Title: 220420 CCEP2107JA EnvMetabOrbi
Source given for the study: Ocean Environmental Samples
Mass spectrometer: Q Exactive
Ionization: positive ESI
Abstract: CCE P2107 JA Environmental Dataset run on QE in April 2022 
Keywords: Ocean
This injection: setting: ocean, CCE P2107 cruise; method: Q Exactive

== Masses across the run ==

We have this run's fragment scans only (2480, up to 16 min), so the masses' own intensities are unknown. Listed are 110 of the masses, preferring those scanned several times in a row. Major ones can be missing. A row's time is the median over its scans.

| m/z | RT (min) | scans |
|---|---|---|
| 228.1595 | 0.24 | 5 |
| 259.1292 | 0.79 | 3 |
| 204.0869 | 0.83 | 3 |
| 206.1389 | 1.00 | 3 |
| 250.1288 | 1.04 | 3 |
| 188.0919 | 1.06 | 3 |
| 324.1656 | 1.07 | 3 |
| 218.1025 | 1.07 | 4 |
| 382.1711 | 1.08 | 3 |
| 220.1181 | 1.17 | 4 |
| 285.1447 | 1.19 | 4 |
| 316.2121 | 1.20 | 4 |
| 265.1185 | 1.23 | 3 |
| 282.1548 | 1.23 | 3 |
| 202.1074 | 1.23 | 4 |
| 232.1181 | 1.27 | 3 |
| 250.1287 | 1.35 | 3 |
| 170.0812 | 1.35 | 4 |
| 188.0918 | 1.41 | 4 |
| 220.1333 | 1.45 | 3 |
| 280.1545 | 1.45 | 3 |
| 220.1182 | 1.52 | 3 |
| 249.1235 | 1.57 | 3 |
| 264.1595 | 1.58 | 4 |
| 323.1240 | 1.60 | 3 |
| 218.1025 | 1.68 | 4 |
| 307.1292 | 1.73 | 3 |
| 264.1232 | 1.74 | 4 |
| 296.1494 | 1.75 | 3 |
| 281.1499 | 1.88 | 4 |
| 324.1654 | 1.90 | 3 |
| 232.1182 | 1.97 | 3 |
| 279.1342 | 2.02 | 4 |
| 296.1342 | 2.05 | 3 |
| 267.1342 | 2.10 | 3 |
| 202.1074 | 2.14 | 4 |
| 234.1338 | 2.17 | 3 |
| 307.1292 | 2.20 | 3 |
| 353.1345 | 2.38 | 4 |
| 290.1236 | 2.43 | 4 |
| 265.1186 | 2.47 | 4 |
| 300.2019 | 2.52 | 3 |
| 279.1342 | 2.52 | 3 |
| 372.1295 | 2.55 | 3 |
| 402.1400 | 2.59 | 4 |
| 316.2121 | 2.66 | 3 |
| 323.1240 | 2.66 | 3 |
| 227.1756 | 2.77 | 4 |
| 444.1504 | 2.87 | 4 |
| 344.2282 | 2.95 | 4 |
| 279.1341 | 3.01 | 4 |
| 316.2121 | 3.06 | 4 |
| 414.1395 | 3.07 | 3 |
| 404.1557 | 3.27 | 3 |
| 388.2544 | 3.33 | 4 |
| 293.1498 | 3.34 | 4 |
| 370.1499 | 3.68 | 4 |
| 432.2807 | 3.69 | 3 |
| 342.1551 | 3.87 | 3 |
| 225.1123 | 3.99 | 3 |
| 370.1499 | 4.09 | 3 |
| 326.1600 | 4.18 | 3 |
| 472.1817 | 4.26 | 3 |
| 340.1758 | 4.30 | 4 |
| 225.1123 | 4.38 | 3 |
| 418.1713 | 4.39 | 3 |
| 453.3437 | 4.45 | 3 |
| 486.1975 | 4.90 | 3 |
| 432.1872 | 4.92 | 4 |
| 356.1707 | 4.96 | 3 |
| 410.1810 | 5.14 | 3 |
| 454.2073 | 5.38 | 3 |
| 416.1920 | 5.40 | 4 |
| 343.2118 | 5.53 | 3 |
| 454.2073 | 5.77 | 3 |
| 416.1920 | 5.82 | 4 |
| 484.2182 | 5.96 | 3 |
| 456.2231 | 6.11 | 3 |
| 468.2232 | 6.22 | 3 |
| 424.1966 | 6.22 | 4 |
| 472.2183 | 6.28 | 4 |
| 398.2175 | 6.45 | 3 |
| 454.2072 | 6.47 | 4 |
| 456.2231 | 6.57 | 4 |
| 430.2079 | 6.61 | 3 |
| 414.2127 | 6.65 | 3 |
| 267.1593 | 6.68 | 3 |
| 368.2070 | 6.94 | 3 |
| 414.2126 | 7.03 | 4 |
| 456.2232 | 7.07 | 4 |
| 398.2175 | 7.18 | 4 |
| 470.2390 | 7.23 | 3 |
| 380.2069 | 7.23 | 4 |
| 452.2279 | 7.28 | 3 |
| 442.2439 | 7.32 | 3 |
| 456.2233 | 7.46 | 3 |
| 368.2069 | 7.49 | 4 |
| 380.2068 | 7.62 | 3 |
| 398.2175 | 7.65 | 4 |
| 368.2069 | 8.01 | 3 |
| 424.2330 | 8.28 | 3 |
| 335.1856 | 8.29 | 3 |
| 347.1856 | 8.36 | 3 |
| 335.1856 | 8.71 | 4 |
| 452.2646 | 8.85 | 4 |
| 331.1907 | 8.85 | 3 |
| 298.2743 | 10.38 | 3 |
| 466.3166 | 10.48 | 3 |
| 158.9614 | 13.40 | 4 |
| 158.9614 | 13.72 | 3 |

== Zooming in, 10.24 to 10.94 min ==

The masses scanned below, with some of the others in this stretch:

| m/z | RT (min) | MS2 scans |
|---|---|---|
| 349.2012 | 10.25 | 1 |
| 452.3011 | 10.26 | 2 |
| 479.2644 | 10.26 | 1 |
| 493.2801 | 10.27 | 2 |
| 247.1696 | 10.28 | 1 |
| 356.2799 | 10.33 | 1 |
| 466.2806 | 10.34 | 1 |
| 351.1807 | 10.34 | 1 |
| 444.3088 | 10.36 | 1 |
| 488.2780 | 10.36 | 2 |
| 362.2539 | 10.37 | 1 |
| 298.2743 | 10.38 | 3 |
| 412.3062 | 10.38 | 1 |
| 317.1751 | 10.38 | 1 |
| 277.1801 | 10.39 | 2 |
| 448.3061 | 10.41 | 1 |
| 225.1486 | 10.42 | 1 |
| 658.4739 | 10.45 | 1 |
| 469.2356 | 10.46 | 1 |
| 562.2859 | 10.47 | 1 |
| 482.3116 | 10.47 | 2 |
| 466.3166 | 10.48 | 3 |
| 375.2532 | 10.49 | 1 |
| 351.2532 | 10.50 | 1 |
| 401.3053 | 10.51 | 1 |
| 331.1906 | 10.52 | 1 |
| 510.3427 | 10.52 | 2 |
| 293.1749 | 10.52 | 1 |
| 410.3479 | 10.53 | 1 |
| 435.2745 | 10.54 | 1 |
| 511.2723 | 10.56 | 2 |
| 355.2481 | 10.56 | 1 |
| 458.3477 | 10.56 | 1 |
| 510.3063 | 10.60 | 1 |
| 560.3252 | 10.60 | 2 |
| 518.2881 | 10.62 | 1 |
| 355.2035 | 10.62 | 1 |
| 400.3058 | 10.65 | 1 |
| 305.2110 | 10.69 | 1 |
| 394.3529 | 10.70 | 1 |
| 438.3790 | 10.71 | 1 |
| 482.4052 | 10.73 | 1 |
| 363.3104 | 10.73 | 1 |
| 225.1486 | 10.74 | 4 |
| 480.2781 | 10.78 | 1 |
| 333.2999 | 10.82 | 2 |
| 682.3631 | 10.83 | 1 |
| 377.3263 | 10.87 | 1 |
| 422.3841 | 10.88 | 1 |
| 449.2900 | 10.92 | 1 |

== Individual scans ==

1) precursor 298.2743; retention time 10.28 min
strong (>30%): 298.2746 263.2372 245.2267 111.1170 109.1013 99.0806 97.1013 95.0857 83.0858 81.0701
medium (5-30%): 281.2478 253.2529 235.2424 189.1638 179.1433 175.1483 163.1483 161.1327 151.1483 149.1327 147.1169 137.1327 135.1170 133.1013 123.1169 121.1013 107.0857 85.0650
Composition C18H36NO2+; not identified further. Confidence 1.00. Class: Fatty Acyls.
Annotated peaks: 81.0701 C6H9+; 83.0858 C6H11+; 85.0650 C5H9O+; 95.0857 C7H11+; 97.1013 C7H13+; 99.0806 C6H11O+ (C12H25NO lost); 107.0857 C8H11+; 109.1013 C8H13+ (C10H23NO2 lost); 111.1170 C8H15+ (C10H21NO2 lost); 121.1013 C9H13+; 123.1169 C9H15+ (C9H21NO2 lost); 135.1170 C10H15+; 137.1327 C10H17+ (C8H19NO2 lost); 147.1169 C11H15+; 149.1327 C11H17+; 151.1483 C11H19+ (C7H17NO2 lost); 161.1327 C12H17+; 163.1483 C12H19+; 235.2424 C17H31+ (CH5NO2 lost); 245.2267 C18H29+ (2 H2O + NH3 lost); 253.2529 C17H33O+ (CH3NO lost); 263.2372 C18H31O+ (H2O + NH3 lost); 281.2478 C18H33O2+ (NH3 lost); 298.2746 C18H36NO2+ precursor

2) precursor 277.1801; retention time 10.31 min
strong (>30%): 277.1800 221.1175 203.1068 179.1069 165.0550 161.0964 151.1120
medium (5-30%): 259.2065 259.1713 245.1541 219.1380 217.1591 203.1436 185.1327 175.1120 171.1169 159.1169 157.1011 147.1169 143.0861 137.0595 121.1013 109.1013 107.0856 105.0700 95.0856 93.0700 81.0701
Composition C17H25O3+; not identified further. Confidence 1.00.
Annotated peaks: 81.0701 C6H9+ (C11H16O3 lost); 93.0700 C7H9+ (C10H16O3 lost); 95.0856 C7H11+ (C10H14O3 lost); 105.0700 C8H9+ (C9H16O3 lost); 107.0856 C8H11+ (C9H14O3 lost); 109.1013 C8H13+ (C9H12O3 lost); 121.1013 C9H13+ (C8H12O3 lost); 137.0595 C8H9O2+ (C9H16O lost); 143.0861 C11H11+ (C6H14O3 lost); 147.1169 C11H15+ (C6H10O3 lost); 151.1120 C10H15O+ (C7H10O2 lost); 157.1011 C12H13+ (C5H12O3 lost); 159.1169 C12H15+ (C5H10O3 lost); 161.0964 C11H13O+ (C6H12O2 lost); 165.0550 C9H9O3+ (C8H16 lost); 171.1169 C13H15+ (C4H10O3 lost); 175.1120 C12H15O+ (C5H10O2 lost); 179.1069 C11H15O2+ (C6H10O lost); 185.1327 C14H17+ (C3H8O3 lost); 203.1068 C13H15O2+ (C4H10O lost); 203.1436 C14H19O+ (C3H6O2 lost); 217.1591 C15H21O+ (C2H4O2 lost); 219.1380 C14H19O2+ (C3H6O lost); 221.1175 C13H17O3+ (C4H8 lost); 245.1541 C16H21O2+ (CH4O lost); 277.1800 C17H25O3+ precursor

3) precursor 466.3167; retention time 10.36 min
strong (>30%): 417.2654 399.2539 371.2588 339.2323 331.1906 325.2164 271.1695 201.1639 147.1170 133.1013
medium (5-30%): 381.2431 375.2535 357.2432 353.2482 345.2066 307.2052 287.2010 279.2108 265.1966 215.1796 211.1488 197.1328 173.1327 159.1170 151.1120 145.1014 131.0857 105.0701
C26H44NO6+; most likely C26H40O6 as [M+NH4]+. No structure assigned. Confidence 0.87.
Annotated peaks: 105.0701 C8H9+; 131.0857 C10H11+; 147.1170 C11H15+; 151.1120 C10H15O+; 159.1170 C12H15+; 173.1327 C13H17+; 197.1328 C15H17+; 201.1639 C15H21+; 211.1488 C16H19+; 215.1796 C16H23+; 287.2010 C19H27O2+ (C7H17NO4 lost); 339.2323 C23H31O2+; 353.2482 C24H33O2+; 357.2432 C23H33O3+; 371.2588 C24H35O3+; 375.2535 C23H35O4+ (C3H9NO2 lost); 381.2431 C25H33O3+; 399.2539 C25H35O4+

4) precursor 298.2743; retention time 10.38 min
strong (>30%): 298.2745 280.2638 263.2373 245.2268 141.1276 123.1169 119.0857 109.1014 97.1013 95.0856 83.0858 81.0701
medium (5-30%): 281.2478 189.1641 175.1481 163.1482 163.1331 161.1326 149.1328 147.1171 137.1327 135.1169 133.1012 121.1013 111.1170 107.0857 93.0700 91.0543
Composition C18H36NO2+; not identified further. Confidence 1.00. Class: Fatty Acyls.
Annotated peaks: 81.0701 C6H9+; 83.0858 C6H11+; 91.0543 C7H7+; 93.0700 C7H9+; 95.0856 C7H11+; 97.1013 C7H13+; 107.0857 C8H11+; 109.1014 C8H13+ (C10H23NO2 lost); 111.1170 C8H15+ (C10H21NO2 lost); 119.0857 C9H11+; 121.1013 C9H13+; 123.1169 C9H15+ (C9H21NO2 lost); 135.1169 C10H15+; 137.1327 C10H17+ (C8H19NO2 lost); 141.1276 C9H17O+ (C9H19NO lost); 147.1171 C11H15+; 149.1328 C11H17+; 161.1326 C12H17+; 163.1482 C12H19+; 245.2268 C18H29+ (2 H2O + NH3 lost); 263.2373 C18H31O+ (H2O + NH3 lost); 280.2638 C18H34NO+ (H2O lost); 281.2478 C18H33O2+ (NH3 lost); 298.2745 C18H36NO2+ precursor

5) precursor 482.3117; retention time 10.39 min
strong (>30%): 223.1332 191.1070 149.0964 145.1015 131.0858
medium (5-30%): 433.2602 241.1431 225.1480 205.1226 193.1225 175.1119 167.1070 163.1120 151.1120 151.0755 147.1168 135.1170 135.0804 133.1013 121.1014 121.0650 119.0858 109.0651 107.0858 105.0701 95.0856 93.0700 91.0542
C26H44NO7+; most likely C26H40O7 as [M+NH4]+. No structure assigned. Confidence 0.98. Class: Fatty Acyls.
Annotated peaks: 91.0542 C7H7+; 93.0700 C7H9+; 95.0856 C7H11+; 105.0701 C8H9+; 107.0858 C8H11+; 109.0651 C7H9O+; 119.0858 C9H11+; 121.0650 C8H9O+; 121.1014 C9H13+; 131.0858 C10H11+; 135.0804 C9H11O+; 135.1170 C10H15+; 147.1168 C11H15+; 149.0964 C10H13O+; 151.0755 C9H11O2+; 151.1120 C10H15O+; 163.1120 C11H15O+; 167.1070 C10H15O2+; 175.1119 C12H15O+; 191.1070 C12H15O2+; 193.1225 C12H17O2+; 205.1226 C13H17O2+; 223.1332 C13H19O3+; 225.1480 C13H21O3+; 241.1431 C13H21O4+; 433.2602 C25H37O6+

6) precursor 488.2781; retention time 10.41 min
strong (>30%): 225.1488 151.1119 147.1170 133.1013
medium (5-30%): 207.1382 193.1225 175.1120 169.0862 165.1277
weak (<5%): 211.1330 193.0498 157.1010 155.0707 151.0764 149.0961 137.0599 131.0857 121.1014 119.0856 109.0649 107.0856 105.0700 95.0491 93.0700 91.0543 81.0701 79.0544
Tentative formulas, best first: C24H43NO7P+ 0.16. Low-mass fragments fit 169.0862 C9H13O3+, 165.1277 C11H17O+, 151.1119 C10H15O+, 147.1170 C11H15+.

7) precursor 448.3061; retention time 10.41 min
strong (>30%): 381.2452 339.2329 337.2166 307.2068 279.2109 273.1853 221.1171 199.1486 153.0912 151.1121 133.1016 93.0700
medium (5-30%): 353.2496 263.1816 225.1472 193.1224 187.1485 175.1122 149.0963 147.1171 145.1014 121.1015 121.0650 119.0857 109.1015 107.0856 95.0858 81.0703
Ion formula probably C26H42NO5+. Confidence 0.85.
Annotated peaks: 81.0703 C6H9+; 93.0700 C7H9+; 95.0858 C7H11+; 107.0856 C8H11+; 109.1015 C8H13+; 119.0857 C9H11+; 121.0650 C8H9O+; 121.1015 C9H13+; 147.1171 C11H15+; 149.0963 C10H13O+; 151.1121 C10H15O+; 153.0912 C9H13O2+; 175.1122 C12H15O+; 187.1485 C14H19+; 193.1224 C12H17O2+; 199.1486 C15H19+; 221.1171 C13H17O3+; 273.1853 C18H25O2+ (C8H17NO3 lost); 337.2166 C23H29O2+; 339.2329 C23H31O2+

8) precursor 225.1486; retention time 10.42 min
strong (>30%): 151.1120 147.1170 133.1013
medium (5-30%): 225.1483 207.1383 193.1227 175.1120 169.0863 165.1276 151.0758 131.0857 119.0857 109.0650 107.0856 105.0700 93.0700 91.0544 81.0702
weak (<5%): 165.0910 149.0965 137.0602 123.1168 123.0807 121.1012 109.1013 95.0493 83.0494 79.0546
Composition C13H21O3+; not identified further. Confidence 1.00.
Annotated peaks: 81.0702 C6H9+ (C7H12O3 lost); 91.0544 C7H7+ (C6H14O3 lost); 93.0700 C7H9+ (C6H12O3 lost); 95.0493 C6H7O+ (C7H14O2 lost); 105.0700 C8H9+ (C5H12O3 lost); 107.0856 C8H11+ (C5H10O3 lost); 109.0650 C7H9O+ (C6H12O2 lost); 109.1013 C8H13+ (C5H8O3 lost); 119.0857 C9H11+ (C4H10O3 lost); 131.0857 C10H11+; 147.1170 C11H15+ (C2H6O3 lost); 151.0758 C9H11O2+ (C4H10O lost); 151.1120 C10H15O+ (C3H6O2 lost); 165.1276 C11H17O+ (C2H4O2 lost); 169.0863 C9H13O3+ (C4H8 lost); 175.1120 C12H15O+; 193.1227 C12H17O2+ (CH4O lost); 207.1383 C13H19O2+ (H2O lost); 225.1483 C13H21O3+ precursor

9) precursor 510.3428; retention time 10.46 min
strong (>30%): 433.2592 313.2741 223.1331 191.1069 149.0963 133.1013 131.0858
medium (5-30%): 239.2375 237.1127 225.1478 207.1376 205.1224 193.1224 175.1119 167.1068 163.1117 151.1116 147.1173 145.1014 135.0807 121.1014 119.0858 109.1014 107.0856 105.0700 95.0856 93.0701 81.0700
C28H48NO7+; most likely C28H44O7 as [M+NH4]+. No structure assigned. Confidence 0.89.
Annotated peaks: 81.0700 C6H9+; 93.0701 C7H9+; 95.0856 C7H11+; 105.0700 C8H9+; 107.0856 C8H11+; 109.1014 C8H13+; 119.0858 C9H11+; 121.1014 C9H13+; 131.0858 C10H11+; 135.0807 C9H11O+; 147.1173 C11H15+; 149.0963 C10H13O+; 151.1116 C10H15O+; 163.1117 C11H15O+; 167.1068 C10H15O2+; 175.1119 C12H15O+; 191.1069 C12H15O2+; 193.1224 C12H17O2+; 205.1224 C13H17O2+; 207.1376 C13H19O2+; 223.1331 C13H19O3+; 225.1478 C13H21O3+; 237.1127 C13H17O4+; 239.2375 C16H31O+; 313.2741 C19H37O3+ (C9H11NO4 lost); 433.2592 C25H37O6+

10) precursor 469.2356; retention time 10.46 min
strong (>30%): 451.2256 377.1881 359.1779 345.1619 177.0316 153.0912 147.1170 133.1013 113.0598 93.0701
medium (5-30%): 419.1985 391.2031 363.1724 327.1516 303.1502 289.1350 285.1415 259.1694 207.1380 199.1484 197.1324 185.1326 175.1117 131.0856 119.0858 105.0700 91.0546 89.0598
Ion formula probably C26H38KO5+. This ion alone may not settle the call. Confidence 0.70.
Annotated peaks: 91.0546 C7H7+; 93.0701 C7H9+; 105.0700 C8H9+; 113.0598 C6H9O2+; 119.0858 C9H11+; 131.0856 C10H11+; 147.1170 C11H15+; 153.0912 C9H13O2+; 175.1117 C12H15O+; 177.0316 C8H10KO2+; 185.1326 C14H17+; 197.1324 C15H17+; 199.1484 C15H19+; 207.1380 C13H19O2+; 259.1694 C17H23O2+; 289.1350 C19H22K+ (C7H16O5 lost); 359.1779 C23H28KO+; 363.1724 C22H28KO2+ (C4H10O3 lost); 377.1881 C23H30KO2+ (C3H8O3 lost); 391.2031 C24H32KO2+ (C2H6O3 lost); 419.1985 C25H32KO3+; 451.2256 C26H36KO4+ (H2O lost)

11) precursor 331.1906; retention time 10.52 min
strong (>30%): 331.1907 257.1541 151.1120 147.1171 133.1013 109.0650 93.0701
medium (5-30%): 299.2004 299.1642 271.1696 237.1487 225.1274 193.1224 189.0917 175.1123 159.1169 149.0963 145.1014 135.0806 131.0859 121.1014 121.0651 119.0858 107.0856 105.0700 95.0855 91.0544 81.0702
Composition C20H27O4+; not identified further. Confidence 1.00.
Annotated peaks: 81.0702 C6H9+; 91.0544 C7H7+; 93.0701 C7H9+; 95.0855 C7H11+; 105.0700 C8H9+; 107.0856 C8H11+; 109.0650 C7H9O+; 119.0858 C9H11+; 121.0651 C8H9O+; 121.1014 C9H13+; 131.0859 C10H11+; 135.0806 C9H11O+ (C11H16O3 lost); 147.1171 C11H15+ (C9H12O4 lost); 149.0963 C10H13O+ (C10H14O3 lost); 151.1120 C10H15O+ (C10H12O3 lost); 159.1169 C12H15+ (C8H12O4 lost); 175.1123 C12H15O+ (C8H12O3 lost); 189.0917 C12H13O2+ (C8H14O2 lost); 193.1224 C12H17O2+ (C8H10O2 lost); 225.1274 C16H17O+ (C4H10O3 lost); 237.1487 C14H21O3+ (C6H6O lost); 257.1541 C17H21O2+ (C3H6O2 lost); 271.1696 C18H23O2+ (C2H4O2 lost); 299.1642 C19H23O3+ (CH4O lost); 331.1907 C20H27O4+ precursor

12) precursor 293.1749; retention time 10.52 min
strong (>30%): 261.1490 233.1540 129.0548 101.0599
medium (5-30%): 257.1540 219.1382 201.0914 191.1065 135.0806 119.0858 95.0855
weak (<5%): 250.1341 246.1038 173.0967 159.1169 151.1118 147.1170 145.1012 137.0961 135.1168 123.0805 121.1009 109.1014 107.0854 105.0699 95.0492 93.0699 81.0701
C17H25O4+; most likely C17H24O4 as [M+H]+. No structure assigned. Confidence 0.98.
Annotated peaks: 81.0701 C6H9+; 95.0492 C6H7O+ (C11H18O3 lost); 95.0855 C7H11+ (C10H14O4 lost); 101.0599 C5H9O2+ (C12H16O2 lost); 107.0854 C8H11+ (C9H14O4 lost); 119.0858 C9H11+ (C8H14O4 lost); 129.0548 C6H9O3+ (C11H16O lost); 135.0806 C9H11O+ (C8H14O3 lost); 191.1065 C12H15O2+ (C5H10O2 lost); 219.1382 C14H19O2+ (C3H6O2 lost); 233.1540 C15H21O2+ (C2H4O2 lost); 257.1540 C17H21O2+ (2 H2O lost); 261.1490 C16H21O3+ (CH4O lost)
Possible structures for C17H24O4 [M+H]+ (probability): 0.11 COC(=O)CCCC(=O)c1cc(C(C)C)c(OC)cc1C; 0.06 methyl 5-(4-ethoxy-2,3,6-trimethylphenyl)-5-oxopentanoate, CCOc1cc(C)c(C(=O)CCCC(=O)OC)c(C)c1C; 0.83 not listed

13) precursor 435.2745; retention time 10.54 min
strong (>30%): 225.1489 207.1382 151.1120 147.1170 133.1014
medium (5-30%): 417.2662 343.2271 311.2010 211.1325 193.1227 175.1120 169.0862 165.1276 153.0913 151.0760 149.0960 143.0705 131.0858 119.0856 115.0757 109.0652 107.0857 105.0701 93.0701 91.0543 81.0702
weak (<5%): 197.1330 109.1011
Composition C25H39O6+; not identified further. Confidence 0.99. Class: Fatty Acyls.
Annotated peaks: 81.0702 C6H9+; 91.0543 C7H7+; 93.0701 C7H9+; 105.0701 C8H9+; 107.0857 C8H11+; 109.0652 C7H9O+; 109.1011 C8H13+; 115.0757 C6H11O2+; 119.0856 C9H11+; 131.0858 C10H11+; 143.0705 C7H11O3+; 147.1170 C11H15+; 149.0960 C10H13O+; 151.0760 C9H11O2+; 151.1120 C10H15O+; 153.0913 C9H13O2+; 165.1276 C11H17O+; 169.0862 C9H13O3+; 175.1120 C12H15O+; 193.1227 C12H17O2+; 197.1330 C15H17+; 207.1382 C13H19O2+; 211.1325 C12H19O3+; 225.1489 C13H21O3+; 343.2271 C22H31O3+ (C3H8O3 lost)

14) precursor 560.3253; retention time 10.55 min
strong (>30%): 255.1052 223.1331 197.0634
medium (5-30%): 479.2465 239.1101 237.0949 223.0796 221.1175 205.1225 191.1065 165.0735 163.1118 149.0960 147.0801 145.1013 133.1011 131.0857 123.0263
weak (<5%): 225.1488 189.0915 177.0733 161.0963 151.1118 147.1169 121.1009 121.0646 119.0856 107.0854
C28H50NO8S+; most likely C28H46O8S as [M+NH4]+. No structure assigned. Confidence 0.90.
Annotated peaks: 123.0263 C7H7S+; 131.0857 C10H11+; 147.0801 C10H11O+; 149.0960 C10H13O+; 161.0963 C11H13O+; 163.1118 C11H15O+; 165.0735 C10H13S+; 177.0733 C11H13S+; 191.1065 C12H15O2+; 197.0634 C10H13O2S+; 205.1225 C13H17O2+; 221.1175 C13H17O3+; 223.0796 C12H15O2S+; 223.1331 C13H19O3+; 237.0949 C13H17O2S+; 239.1101 C13H19O2S+; 255.1052 C13H19O3S+; 479.2465 C26H39O6S+

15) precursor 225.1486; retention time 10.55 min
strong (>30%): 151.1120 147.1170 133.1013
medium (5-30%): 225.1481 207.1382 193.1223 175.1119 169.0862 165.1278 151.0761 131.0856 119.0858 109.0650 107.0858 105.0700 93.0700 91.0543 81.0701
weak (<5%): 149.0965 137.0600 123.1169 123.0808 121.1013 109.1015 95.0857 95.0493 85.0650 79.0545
Composition C13H21O3+; not identified further. Confidence 1.00.
Annotated peaks: 79.0545 C6H7+ (C7H14O3 lost); 81.0701 C6H9+ (C7H12O3 lost); 91.0543 C7H7+ (C6H14O3 lost); 93.0700 C7H9+ (C6H12O3 lost); 105.0700 C8H9+ (C5H12O3 lost); 107.0858 C8H11+ (C5H10O3 lost); 109.0650 C7H9O+ (C6H12O2 lost); 109.1015 C8H13+ (C5H8O3 lost); 119.0858 C9H11+ (C4H10O3 lost); 131.0856 C10H11+; 147.1170 C11H15+ (C2H6O3 lost); 151.0761 C9H11O2+ (C4H10O lost); 151.1120 C10H15O+ (C3H6O2 lost); 165.1278 C11H17O+ (C2H4O2 lost); 169.0862 C9H13O3+ (C4H8 lost); 175.1119 C12H15O+; 193.1223 C12H17O2+ (CH4O lost); 207.1382 C13H19O2+ (H2O lost); 225.1481 C13H21O3+ precursor

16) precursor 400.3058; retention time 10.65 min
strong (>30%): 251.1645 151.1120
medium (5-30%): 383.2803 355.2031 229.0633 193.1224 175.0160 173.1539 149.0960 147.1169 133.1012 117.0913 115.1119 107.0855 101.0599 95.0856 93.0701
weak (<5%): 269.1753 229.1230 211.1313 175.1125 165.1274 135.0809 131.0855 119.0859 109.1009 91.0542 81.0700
Ion formula probably C22H42NO5+.

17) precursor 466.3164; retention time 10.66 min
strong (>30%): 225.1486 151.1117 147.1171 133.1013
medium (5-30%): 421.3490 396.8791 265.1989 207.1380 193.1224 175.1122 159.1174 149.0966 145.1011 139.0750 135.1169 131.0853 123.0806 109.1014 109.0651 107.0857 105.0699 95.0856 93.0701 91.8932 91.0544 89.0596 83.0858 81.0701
Composition C26H44NO6+; not identified further. A better scan would help confirm this. Confidence 0.97.
Annotated peaks: 81.0701 C6H9+; 83.0858 C6H11+; 91.0544 C7H7+; 93.0701 C7H9+; 95.0856 C7H11+; 105.0699 C8H9+; 107.0857 C8H11+; 109.0651 C7H9O+; 109.1014 C8H13+; 123.0806 C8H11O+; 131.0853 C10H11+; 135.1169 C10H15+; 139.0750 C8H11O2+; 147.1171 C11H15+; 149.0966 C10H13O+; 151.1117 C10H15O+; 159.1174 C12H15+; 175.1122 C12H15O+; 193.1224 C12H17O2+; 207.1380 C13H19O2+; 225.1486 C13H21O3+

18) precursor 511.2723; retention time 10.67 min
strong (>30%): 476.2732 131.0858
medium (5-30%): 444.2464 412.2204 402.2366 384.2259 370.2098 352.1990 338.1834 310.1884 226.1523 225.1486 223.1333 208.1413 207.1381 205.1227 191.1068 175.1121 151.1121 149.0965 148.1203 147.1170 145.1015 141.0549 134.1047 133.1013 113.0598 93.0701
Low-mass fragments fit 151.1121 C10H15O+, 149.0965 C10H13O+, 147.1170 C11H15+, 141.0549 C7H9O3+, 131.0858 C10H11+, 113.0598 C6H9O2+, 93.0701 C7H9+.

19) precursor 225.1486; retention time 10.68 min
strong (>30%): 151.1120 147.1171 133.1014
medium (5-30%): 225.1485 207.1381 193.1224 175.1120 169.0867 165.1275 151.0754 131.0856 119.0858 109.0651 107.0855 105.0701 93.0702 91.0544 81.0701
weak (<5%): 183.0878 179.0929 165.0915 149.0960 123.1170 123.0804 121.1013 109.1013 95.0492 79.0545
Composition C13H21O3+; not identified further. Confidence 1.00.
Annotated peaks: 81.0701 C6H9+ (C7H12O3 lost); 91.0544 C7H7+ (C6H14O3 lost); 93.0702 C7H9+ (C6H12O3 lost); 95.0492 C6H7O+ (C7H14O2 lost); 105.0701 C8H9+ (C5H12O3 lost); 107.0855 C8H11+ (C5H10O3 lost); 109.0651 C7H9O+ (C6H12O2 lost); 119.0858 C9H11+ (C4H10O3 lost); 121.1013 C9H13+ (C4H8O3 lost); 131.0856 C10H11+; 147.1171 C11H15+ (C2H6O3 lost); 151.0754 C9H11O2+ (C4H10O lost); 151.1120 C10H15O+ (C3H6O2 lost); 165.1275 C11H17O+ (C2H4O2 lost); 169.0867 C9H13O3+ (C4H8 lost); 175.1120 C12H15O+; 193.1224 C12H17O2+ (CH4O lost); 207.1381 C13H19O2+ (H2O lost); 225.1485 C13H21O3+ precursor

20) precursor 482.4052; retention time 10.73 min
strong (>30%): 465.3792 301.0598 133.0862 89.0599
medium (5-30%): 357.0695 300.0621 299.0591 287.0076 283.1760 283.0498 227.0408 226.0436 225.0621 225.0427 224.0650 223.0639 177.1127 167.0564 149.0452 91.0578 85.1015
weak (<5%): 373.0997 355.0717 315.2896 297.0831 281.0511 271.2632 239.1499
C25H56NO7+; most likely C25H52O7 as [M+NH4]+. No structure assigned. Confidence 0.93. Class: Organooxygen compounds. A better scan would help confirm this.
Annotated peaks: 85.1015 C6H13+; 149.0452 C5H9O5+; 239.1499 C10H23O6+; 283.1760 C12H27O7+ (C13H29N lost); 465.3792 C25H53O7+ (NH3 lost)

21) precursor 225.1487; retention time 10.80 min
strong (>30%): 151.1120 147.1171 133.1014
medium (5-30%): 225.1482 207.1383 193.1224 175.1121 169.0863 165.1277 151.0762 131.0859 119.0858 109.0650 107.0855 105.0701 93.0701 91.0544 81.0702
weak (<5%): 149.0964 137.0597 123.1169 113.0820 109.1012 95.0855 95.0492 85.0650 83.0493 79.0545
C13H21O3+; most likely C13H20O3 as [M+H]+. No structure assigned. Confidence 0.96.
Annotated peaks: 81.0702 C6H9+ (C7H12O3 lost); 91.0544 C7H7+ (C6H14O3 lost); 93.0701 C7H9+ (C6H12O3 lost); 105.0701 C8H9+ (C5H12O3 lost); 107.0855 C8H11+ (C5H10O3 lost); 109.0650 C7H9O+ (C6H12O2 lost); 119.0858 C9H11+ (C4H10O3 lost); 131.0859 C10H11+; 147.1171 C11H15+ (C2H6O3 lost); 151.0762 C9H11O2+ (C4H10O lost); 151.1120 C10H15O+ (C3H6O2 lost); 165.1277 C11H17O+ (C2H4O2 lost); 169.0863 C9H13O3+ (C4H8 lost); 175.1121 C12H15O+; 193.1224 C12H17O2+ (CH4O lost); 207.1383 C13H19O2+ (H2O lost); 225.1482 C13H21O3+ precursor
Possible structures for C13H20O3 [M+H]+ (probability): 0.22 Methyl jasmonate, CCC=CCC1C(=O)CCC1CC(=O)OC; 0.78 not listed

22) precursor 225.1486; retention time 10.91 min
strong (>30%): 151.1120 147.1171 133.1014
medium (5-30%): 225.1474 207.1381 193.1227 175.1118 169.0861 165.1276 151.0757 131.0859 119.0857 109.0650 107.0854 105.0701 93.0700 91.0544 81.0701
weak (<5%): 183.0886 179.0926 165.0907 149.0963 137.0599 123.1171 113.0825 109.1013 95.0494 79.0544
Composition C13H21O3+; not identified further. Confidence 1.00.
Annotated peaks: 79.0544 C6H7+ (C7H14O3 lost); 81.0701 C6H9+ (C7H12O3 lost); 91.0544 C7H7+ (C6H14O3 lost); 93.0700 C7H9+ (C6H12O3 lost); 95.0494 C6H7O+ (C7H14O2 lost); 105.0701 C8H9+ (C5H12O3 lost); 107.0854 C8H11+ (C5H10O3 lost); 109.0650 C7H9O+ (C6H12O2 lost); 109.1013 C8H13+ (C5H8O3 lost); 119.0857 C9H11+ (C4H10O3 lost); 131.0859 C10H11+; 147.1171 C11H15+ (C2H6O3 lost); 151.0757 C9H11O2+ (C4H10O lost); 151.1120 C10H15O+ (C3H6O2 lost); 165.1276 C11H17O+ (C2H4O2 lost); 169.0861 C9H13O3+ (C4H8 lost); 175.1118 C12H15O+; 193.1227 C12H17O2+ (CH4O lost); 207.1381 C13H19O2+ (H2O lost); 225.1474 C13H21O3+ precursor

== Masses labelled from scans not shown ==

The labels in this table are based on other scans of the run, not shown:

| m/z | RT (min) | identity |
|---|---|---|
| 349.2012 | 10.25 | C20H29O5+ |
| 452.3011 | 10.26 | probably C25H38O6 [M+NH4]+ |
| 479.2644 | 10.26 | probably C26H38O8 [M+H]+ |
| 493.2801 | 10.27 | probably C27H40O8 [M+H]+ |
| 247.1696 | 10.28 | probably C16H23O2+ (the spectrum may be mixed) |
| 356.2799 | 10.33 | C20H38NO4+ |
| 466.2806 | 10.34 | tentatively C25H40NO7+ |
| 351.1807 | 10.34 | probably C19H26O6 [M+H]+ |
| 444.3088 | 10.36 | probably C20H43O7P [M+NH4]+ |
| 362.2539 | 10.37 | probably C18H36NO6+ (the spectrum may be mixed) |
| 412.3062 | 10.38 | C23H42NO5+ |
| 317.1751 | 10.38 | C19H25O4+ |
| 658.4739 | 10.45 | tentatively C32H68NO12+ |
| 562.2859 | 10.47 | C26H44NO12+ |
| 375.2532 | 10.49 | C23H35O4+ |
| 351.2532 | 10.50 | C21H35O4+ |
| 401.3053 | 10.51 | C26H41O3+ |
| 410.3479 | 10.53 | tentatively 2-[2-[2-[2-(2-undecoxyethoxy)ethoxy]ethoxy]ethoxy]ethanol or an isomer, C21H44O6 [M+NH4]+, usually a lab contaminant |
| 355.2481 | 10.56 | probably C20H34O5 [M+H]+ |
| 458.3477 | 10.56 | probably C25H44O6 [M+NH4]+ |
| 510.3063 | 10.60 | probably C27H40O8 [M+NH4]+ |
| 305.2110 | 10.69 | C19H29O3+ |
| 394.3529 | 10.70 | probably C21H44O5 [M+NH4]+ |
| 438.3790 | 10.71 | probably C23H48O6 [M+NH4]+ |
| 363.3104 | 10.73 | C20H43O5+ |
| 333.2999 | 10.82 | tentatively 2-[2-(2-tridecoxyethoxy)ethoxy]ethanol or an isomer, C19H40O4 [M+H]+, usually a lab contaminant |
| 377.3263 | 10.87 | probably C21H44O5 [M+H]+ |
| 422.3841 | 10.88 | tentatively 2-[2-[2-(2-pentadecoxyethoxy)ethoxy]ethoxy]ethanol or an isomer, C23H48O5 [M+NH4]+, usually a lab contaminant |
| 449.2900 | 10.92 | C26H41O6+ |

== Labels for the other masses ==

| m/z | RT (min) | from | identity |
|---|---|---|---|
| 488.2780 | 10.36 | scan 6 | not assigned |
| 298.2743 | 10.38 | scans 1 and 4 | C18H36NO2+ |
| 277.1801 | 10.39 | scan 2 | C17H25O3+ |
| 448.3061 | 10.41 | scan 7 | tentatively C26H42NO5+ |
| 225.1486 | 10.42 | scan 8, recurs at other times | C13H21O3+ (perhaps background, or a peak's tail) |
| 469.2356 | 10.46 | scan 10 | tentatively C26H38KO5+ |
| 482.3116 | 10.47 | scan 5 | probably C26H40O7 [M+NH4]+ |
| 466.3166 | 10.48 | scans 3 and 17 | probably C26H40O6 [M+NH4]+ |
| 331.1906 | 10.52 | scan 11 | C20H27O4+ |
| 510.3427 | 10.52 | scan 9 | probably C28H44O7 [M+NH4]+ |
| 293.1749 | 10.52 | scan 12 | probably C17H24O4 [M+H]+ |
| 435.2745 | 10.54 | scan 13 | C25H39O6+ |
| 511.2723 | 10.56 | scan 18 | not assigned |
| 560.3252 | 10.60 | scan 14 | probably C28H46O8S [M+NH4]+ |
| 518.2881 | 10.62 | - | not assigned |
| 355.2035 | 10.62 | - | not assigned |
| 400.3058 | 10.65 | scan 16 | tentatively C22H42NO5+ |
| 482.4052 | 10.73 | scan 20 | probably C25H52O7 [M+NH4]+ |
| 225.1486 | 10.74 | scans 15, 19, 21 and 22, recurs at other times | probably C13H20O3 [M+H]+ (perhaps background, or a peak's tail) |
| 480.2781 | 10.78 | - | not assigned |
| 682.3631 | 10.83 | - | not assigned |